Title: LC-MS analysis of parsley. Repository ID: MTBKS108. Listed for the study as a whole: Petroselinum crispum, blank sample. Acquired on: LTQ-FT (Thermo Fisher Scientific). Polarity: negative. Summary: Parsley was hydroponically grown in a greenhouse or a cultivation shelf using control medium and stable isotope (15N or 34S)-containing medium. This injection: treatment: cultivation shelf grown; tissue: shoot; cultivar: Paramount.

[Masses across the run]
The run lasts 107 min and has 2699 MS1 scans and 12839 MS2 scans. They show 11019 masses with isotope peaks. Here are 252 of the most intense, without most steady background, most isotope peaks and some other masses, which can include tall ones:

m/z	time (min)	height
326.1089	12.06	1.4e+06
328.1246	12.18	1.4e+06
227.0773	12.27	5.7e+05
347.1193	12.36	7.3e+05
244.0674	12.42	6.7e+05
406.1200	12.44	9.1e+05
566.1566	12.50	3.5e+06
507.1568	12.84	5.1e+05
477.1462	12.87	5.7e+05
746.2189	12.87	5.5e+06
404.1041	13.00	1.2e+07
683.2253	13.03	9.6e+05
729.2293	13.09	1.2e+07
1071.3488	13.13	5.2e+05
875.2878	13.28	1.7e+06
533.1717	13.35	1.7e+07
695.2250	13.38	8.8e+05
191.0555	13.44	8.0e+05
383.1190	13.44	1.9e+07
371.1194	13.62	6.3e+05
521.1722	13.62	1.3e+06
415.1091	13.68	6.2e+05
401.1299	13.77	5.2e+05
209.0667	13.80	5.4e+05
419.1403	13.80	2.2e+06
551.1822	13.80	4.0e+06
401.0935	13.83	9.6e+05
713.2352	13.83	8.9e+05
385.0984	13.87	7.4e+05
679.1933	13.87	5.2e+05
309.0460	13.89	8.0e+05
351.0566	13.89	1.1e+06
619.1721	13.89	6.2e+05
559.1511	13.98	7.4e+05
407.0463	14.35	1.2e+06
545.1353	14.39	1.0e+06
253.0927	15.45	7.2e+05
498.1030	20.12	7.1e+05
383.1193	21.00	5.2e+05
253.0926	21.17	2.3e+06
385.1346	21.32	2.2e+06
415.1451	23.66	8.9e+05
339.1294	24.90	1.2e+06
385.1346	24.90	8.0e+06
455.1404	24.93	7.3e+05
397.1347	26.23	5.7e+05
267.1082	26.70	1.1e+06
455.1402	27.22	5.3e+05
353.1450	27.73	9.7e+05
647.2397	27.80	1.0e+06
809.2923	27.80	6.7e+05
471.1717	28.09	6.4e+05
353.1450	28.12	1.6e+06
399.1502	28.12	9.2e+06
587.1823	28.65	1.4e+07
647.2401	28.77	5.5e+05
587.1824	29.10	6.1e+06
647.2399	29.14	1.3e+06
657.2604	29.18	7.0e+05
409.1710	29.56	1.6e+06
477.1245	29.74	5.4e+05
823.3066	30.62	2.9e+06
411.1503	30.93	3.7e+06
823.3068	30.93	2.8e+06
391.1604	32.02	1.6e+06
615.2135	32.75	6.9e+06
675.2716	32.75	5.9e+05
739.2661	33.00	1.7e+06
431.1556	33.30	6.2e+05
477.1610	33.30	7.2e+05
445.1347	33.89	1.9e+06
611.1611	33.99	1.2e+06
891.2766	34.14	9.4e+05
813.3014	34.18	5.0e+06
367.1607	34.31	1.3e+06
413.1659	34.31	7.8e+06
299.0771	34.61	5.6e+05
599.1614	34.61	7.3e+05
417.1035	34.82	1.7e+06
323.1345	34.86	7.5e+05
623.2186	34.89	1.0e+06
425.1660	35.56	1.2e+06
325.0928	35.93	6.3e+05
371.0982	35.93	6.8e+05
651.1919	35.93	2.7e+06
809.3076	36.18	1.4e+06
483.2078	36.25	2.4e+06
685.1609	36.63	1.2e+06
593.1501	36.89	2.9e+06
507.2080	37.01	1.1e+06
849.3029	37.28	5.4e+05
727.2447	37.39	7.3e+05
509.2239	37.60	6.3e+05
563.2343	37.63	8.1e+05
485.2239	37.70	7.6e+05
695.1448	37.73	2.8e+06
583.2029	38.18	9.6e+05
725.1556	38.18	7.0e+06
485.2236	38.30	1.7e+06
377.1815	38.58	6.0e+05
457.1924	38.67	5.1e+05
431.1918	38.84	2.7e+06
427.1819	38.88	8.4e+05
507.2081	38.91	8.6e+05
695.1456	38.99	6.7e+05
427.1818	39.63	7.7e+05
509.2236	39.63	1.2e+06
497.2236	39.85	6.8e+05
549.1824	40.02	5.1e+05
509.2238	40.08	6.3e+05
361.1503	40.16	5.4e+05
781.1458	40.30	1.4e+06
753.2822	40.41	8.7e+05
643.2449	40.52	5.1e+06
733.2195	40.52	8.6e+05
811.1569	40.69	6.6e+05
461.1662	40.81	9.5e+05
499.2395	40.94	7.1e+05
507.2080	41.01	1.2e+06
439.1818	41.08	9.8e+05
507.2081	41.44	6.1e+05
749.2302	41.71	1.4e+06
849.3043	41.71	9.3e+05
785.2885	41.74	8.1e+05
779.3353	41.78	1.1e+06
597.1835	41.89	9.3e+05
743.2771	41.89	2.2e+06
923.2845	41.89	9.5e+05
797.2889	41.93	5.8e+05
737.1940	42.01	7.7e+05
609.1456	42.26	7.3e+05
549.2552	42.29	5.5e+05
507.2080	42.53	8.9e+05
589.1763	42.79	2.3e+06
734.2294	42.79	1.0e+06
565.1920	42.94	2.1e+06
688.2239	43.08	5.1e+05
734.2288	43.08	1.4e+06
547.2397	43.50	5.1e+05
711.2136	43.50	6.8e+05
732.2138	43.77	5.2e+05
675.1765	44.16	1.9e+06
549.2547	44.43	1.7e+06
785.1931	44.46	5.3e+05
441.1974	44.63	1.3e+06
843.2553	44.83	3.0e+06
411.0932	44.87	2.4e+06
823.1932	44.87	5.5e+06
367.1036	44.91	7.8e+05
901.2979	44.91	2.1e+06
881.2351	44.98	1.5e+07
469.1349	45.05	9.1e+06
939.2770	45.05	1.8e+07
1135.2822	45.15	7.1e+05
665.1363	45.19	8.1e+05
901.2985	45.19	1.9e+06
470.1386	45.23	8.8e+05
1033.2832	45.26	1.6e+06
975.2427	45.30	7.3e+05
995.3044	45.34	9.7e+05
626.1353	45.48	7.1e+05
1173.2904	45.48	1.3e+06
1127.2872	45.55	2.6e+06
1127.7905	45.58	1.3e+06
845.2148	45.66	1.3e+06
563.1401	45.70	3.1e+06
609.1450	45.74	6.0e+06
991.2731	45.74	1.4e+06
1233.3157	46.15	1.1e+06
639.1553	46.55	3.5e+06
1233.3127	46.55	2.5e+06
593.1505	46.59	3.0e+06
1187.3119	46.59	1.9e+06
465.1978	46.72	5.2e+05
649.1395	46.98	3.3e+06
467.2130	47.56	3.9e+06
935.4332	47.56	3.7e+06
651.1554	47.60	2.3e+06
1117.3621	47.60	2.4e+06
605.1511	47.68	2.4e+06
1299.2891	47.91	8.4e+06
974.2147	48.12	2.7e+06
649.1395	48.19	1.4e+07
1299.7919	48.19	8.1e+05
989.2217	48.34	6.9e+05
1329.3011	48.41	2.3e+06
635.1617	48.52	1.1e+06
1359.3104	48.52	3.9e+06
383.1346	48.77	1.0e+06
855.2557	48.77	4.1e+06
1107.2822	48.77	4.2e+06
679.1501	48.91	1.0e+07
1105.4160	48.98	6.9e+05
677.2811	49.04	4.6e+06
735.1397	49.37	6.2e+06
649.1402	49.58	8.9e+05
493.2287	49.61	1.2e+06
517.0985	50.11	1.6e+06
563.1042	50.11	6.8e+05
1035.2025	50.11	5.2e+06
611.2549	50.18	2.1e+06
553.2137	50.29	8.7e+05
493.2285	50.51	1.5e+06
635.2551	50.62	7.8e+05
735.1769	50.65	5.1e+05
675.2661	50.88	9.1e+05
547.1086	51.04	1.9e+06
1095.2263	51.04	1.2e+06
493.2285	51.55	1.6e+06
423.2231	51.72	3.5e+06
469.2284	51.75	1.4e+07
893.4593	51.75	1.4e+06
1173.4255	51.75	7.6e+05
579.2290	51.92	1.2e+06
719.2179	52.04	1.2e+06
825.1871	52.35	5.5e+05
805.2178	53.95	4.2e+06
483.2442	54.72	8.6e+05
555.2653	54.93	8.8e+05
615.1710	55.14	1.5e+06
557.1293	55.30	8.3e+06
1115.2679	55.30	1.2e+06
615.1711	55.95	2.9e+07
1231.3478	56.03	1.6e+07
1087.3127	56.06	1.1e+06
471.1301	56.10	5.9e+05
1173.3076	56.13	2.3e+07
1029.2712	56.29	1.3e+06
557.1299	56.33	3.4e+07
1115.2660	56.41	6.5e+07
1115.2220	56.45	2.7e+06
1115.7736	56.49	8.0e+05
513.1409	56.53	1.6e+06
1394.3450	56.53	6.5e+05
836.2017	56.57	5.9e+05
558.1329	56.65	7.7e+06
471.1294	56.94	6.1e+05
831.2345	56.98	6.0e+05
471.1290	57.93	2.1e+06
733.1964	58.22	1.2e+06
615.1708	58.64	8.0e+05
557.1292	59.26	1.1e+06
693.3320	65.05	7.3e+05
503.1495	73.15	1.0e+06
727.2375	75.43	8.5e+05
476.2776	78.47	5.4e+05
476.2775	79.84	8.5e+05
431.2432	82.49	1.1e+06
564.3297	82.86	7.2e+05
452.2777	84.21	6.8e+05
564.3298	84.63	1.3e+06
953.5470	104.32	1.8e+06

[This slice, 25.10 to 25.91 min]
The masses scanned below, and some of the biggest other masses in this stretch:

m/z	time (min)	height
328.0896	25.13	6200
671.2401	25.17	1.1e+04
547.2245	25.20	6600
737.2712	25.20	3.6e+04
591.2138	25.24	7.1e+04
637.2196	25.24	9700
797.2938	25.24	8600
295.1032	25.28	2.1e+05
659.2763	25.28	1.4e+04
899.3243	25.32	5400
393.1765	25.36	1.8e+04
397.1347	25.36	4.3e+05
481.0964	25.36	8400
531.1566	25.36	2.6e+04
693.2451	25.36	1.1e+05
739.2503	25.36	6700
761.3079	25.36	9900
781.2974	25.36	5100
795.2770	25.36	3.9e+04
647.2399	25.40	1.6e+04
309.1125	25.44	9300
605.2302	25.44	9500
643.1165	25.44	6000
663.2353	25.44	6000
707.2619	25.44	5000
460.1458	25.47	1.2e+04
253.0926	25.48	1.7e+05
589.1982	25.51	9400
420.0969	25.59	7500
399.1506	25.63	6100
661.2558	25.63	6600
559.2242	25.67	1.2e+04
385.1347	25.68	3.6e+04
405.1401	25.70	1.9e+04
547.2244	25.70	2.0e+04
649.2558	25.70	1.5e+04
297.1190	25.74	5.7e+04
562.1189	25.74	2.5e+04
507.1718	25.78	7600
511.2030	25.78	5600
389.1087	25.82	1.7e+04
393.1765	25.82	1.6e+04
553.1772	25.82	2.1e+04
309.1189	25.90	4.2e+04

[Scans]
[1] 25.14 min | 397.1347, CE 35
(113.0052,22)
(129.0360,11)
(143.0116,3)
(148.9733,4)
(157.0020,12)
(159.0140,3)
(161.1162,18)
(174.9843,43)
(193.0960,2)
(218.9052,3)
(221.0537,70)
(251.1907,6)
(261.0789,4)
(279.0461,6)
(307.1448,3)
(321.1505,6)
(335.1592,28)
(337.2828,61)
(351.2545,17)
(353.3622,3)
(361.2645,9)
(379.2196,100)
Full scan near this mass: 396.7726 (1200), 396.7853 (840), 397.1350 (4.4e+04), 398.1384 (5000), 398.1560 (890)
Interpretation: The ion is C15H25O12-. This scan alone may not settle the call. Much of the strong signal is not assigned to this ion.

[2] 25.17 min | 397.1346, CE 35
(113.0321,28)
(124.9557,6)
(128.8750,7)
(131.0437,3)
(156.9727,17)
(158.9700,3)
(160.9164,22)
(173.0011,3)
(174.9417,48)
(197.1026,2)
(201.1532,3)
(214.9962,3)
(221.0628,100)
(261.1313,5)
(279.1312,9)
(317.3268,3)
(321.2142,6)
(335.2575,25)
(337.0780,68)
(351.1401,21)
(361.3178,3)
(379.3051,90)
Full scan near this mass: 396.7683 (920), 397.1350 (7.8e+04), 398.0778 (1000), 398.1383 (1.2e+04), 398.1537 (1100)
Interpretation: The ion is C15H25O12-. This scan alone may not settle the call. Much of the strong signal is not assigned to this ion.

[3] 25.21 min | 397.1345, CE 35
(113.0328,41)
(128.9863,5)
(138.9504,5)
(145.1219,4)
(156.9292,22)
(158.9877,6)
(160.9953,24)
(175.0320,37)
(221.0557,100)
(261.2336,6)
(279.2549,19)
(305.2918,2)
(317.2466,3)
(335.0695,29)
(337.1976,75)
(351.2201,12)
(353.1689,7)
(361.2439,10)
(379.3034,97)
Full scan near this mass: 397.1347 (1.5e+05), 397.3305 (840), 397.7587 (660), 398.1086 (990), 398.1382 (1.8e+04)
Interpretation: The ion is C15H25O12-. This scan alone may not settle the call. Much of the strong signal is not assigned to this ion.

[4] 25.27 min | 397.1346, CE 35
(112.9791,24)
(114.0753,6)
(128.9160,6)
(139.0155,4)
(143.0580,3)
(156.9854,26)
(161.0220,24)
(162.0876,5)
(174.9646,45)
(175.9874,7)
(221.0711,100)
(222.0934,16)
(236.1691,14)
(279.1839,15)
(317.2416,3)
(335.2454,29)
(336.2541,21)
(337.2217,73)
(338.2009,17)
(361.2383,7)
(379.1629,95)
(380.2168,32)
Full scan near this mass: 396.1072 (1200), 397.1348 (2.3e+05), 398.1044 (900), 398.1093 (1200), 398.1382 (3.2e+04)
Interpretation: The ion is C15H25O12-. This scan alone may not settle the call. Much of the strong signal is not assigned to this ion.

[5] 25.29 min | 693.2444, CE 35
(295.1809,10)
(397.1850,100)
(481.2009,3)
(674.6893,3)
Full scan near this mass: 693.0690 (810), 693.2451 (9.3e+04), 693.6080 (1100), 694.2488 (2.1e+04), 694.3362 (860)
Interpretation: Candidate ion formulas, none certain: C39H37N2O10- 0.34.

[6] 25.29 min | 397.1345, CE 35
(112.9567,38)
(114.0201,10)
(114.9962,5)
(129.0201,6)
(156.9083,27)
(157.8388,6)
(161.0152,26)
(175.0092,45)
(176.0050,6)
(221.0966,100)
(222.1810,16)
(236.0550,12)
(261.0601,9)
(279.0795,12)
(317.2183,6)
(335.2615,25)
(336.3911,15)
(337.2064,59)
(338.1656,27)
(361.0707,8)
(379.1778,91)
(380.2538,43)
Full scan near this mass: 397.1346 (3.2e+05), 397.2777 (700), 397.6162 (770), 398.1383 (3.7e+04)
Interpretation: The ion is C15H25O12-. This scan alone may not settle the call. Much of the strong signal is not assigned to this ion.

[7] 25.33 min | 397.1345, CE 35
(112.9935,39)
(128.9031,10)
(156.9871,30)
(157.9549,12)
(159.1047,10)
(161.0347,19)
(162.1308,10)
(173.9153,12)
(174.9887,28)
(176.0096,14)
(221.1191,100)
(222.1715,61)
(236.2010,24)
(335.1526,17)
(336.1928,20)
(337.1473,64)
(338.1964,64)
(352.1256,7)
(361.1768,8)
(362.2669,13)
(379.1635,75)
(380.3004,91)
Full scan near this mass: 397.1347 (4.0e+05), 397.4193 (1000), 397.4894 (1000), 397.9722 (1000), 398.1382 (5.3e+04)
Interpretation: The ion is C15H25O12-. This scan alone may not settle the call. Much of the strong signal is not assigned to this ion.

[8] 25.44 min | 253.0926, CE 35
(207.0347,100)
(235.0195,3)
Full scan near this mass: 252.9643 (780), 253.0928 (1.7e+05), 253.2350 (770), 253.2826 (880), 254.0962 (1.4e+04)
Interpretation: Best ion formula, uncertain: C9H17O8-. This scan alone may not settle the call. Much of the strong signal is not assigned to this ion.

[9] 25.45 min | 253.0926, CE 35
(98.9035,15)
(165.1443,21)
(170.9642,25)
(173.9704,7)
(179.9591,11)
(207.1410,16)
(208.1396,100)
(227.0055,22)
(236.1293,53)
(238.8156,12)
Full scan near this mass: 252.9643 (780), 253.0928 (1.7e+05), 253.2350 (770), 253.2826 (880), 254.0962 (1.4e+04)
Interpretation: Best ion formula, uncertain: C9H17O8-. Much of the strong signal is not assigned to this ion.

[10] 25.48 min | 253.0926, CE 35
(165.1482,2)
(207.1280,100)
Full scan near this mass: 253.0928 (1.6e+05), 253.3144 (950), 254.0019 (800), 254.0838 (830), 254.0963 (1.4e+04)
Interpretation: The ion is C9H17O8-. This scan alone may not settle the call. Much of the strong signal is not assigned to this ion.

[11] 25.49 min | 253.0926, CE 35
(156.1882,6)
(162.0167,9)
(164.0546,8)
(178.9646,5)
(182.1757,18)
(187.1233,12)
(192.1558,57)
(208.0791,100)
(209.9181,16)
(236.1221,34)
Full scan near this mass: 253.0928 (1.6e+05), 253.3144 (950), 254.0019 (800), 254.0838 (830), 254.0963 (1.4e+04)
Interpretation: Best ion formula, uncertain: C9H17O8-. Much of the strong signal is not assigned to this ion.

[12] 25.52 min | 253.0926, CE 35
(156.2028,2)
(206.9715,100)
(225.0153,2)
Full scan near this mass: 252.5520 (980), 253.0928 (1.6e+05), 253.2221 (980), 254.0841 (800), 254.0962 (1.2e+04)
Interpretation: Best ion formula, uncertain: C9H17O8-. Much of the strong signal is not assigned to this ion.

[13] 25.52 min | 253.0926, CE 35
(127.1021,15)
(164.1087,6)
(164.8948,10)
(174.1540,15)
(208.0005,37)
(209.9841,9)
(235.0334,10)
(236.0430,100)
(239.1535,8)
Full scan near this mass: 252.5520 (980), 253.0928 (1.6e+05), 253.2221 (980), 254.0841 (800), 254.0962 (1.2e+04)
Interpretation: Best ion formula, uncertain: C9H17O8-. Much of the strong signal is not assigned to this ion.

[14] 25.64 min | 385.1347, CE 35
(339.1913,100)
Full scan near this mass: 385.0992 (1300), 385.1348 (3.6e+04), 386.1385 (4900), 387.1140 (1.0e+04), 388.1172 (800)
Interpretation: The ion is C14H25O12-. This scan alone may not settle the call. Much of the strong signal is not assigned to this ion.

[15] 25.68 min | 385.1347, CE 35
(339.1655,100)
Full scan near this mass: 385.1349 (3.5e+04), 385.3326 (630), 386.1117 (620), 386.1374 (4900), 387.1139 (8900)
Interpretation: The ion is C14H25O12-. This scan alone may not settle the call. Much of the strong signal is not assigned to this ion.

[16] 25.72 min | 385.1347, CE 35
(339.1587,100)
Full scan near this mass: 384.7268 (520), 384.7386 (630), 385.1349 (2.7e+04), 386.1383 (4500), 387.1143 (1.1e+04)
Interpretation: The ion is C14H25O12-. This scan alone may not settle the call. Much of the strong signal is not assigned to this ion.

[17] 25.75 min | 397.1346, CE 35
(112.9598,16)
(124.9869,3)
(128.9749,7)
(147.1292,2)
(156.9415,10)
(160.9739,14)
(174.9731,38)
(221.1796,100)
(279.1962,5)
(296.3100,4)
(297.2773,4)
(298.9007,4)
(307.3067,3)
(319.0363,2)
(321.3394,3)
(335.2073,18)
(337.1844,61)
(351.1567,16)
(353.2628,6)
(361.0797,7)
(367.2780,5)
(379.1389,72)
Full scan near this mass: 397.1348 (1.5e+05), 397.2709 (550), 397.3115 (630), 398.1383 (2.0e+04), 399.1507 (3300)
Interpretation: The ion is C15H25O12-. This scan alone may not settle the call. Much of the strong signal is not assigned to this ion.

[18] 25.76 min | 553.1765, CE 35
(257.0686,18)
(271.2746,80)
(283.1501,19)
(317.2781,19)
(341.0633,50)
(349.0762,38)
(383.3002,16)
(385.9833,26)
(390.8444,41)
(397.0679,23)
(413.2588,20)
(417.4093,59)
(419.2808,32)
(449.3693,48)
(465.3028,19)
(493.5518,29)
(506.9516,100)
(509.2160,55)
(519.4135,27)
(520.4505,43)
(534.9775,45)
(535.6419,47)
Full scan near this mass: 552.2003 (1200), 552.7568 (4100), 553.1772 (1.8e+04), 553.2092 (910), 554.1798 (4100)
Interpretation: Best ion formula, uncertain: C22H33O16-. Much of the strong signal is not assigned to this ion.

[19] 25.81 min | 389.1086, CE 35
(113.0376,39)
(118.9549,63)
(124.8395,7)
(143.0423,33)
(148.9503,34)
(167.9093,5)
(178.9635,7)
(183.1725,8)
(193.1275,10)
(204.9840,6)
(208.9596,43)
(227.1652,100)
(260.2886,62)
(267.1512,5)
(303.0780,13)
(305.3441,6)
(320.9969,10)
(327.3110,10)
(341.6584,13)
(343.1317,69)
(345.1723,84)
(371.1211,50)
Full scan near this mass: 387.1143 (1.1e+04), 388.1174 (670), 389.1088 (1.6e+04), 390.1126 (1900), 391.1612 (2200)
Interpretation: Best ion formula, uncertain: C16H21O11-. This scan alone may not settle the call. Much of the strong signal is not assigned to this ion.

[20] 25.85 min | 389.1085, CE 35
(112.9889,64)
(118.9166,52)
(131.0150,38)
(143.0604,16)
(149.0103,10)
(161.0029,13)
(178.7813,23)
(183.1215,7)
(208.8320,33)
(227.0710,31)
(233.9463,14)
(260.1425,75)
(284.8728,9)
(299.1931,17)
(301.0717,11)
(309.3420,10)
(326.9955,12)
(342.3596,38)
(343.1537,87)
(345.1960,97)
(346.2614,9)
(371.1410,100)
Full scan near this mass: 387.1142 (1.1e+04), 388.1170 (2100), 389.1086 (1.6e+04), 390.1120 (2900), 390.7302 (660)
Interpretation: Best ion formula, uncertain: C16H21O11-. This scan alone may not settle the call. Much of the strong signal is not assigned to this ion.

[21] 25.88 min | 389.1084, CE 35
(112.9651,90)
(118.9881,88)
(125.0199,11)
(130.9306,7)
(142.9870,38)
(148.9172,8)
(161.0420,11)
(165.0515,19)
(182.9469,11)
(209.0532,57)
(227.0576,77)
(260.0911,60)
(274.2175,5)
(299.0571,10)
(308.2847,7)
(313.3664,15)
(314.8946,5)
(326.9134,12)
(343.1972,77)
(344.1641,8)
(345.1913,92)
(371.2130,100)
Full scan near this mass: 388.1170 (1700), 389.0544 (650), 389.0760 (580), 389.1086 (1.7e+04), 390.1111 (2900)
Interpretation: Best ion formula, uncertain: C16H21O11-. Much of the strong signal is not assigned to this ion.

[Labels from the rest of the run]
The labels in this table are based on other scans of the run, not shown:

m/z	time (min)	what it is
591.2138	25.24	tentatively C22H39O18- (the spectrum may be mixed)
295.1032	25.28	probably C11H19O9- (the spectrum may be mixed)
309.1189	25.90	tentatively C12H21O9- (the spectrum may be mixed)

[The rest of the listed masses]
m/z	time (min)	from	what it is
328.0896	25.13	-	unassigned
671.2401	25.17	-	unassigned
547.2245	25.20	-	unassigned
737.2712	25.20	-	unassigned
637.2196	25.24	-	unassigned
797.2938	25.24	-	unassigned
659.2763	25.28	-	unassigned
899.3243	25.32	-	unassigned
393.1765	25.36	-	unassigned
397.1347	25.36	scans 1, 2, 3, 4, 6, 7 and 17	probably C15H25O12- (the spectrum may be mixed)
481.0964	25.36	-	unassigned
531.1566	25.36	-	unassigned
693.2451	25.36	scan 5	unassigned
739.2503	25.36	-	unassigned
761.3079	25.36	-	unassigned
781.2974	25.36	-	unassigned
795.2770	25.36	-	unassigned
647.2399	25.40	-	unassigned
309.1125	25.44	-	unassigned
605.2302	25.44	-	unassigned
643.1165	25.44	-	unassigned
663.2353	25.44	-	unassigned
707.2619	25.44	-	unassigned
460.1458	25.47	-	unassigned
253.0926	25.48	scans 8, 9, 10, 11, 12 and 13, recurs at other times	tentatively C9H17O8- (the spectrum may be mixed) (perhaps background, or a peak's tail)
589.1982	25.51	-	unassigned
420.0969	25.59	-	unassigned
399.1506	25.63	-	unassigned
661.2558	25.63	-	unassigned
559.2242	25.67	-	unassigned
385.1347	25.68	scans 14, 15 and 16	probably C14H25O12- (the spectrum may be mixed)
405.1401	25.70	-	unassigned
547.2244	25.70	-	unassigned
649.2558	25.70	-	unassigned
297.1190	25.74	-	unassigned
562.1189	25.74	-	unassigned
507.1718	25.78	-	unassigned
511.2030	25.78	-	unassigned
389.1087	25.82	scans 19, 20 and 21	tentatively C16H21O11- (the spectrum may be mixed)
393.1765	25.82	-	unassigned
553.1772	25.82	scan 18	tentatively C22H33O16- (the spectrum may be mixed)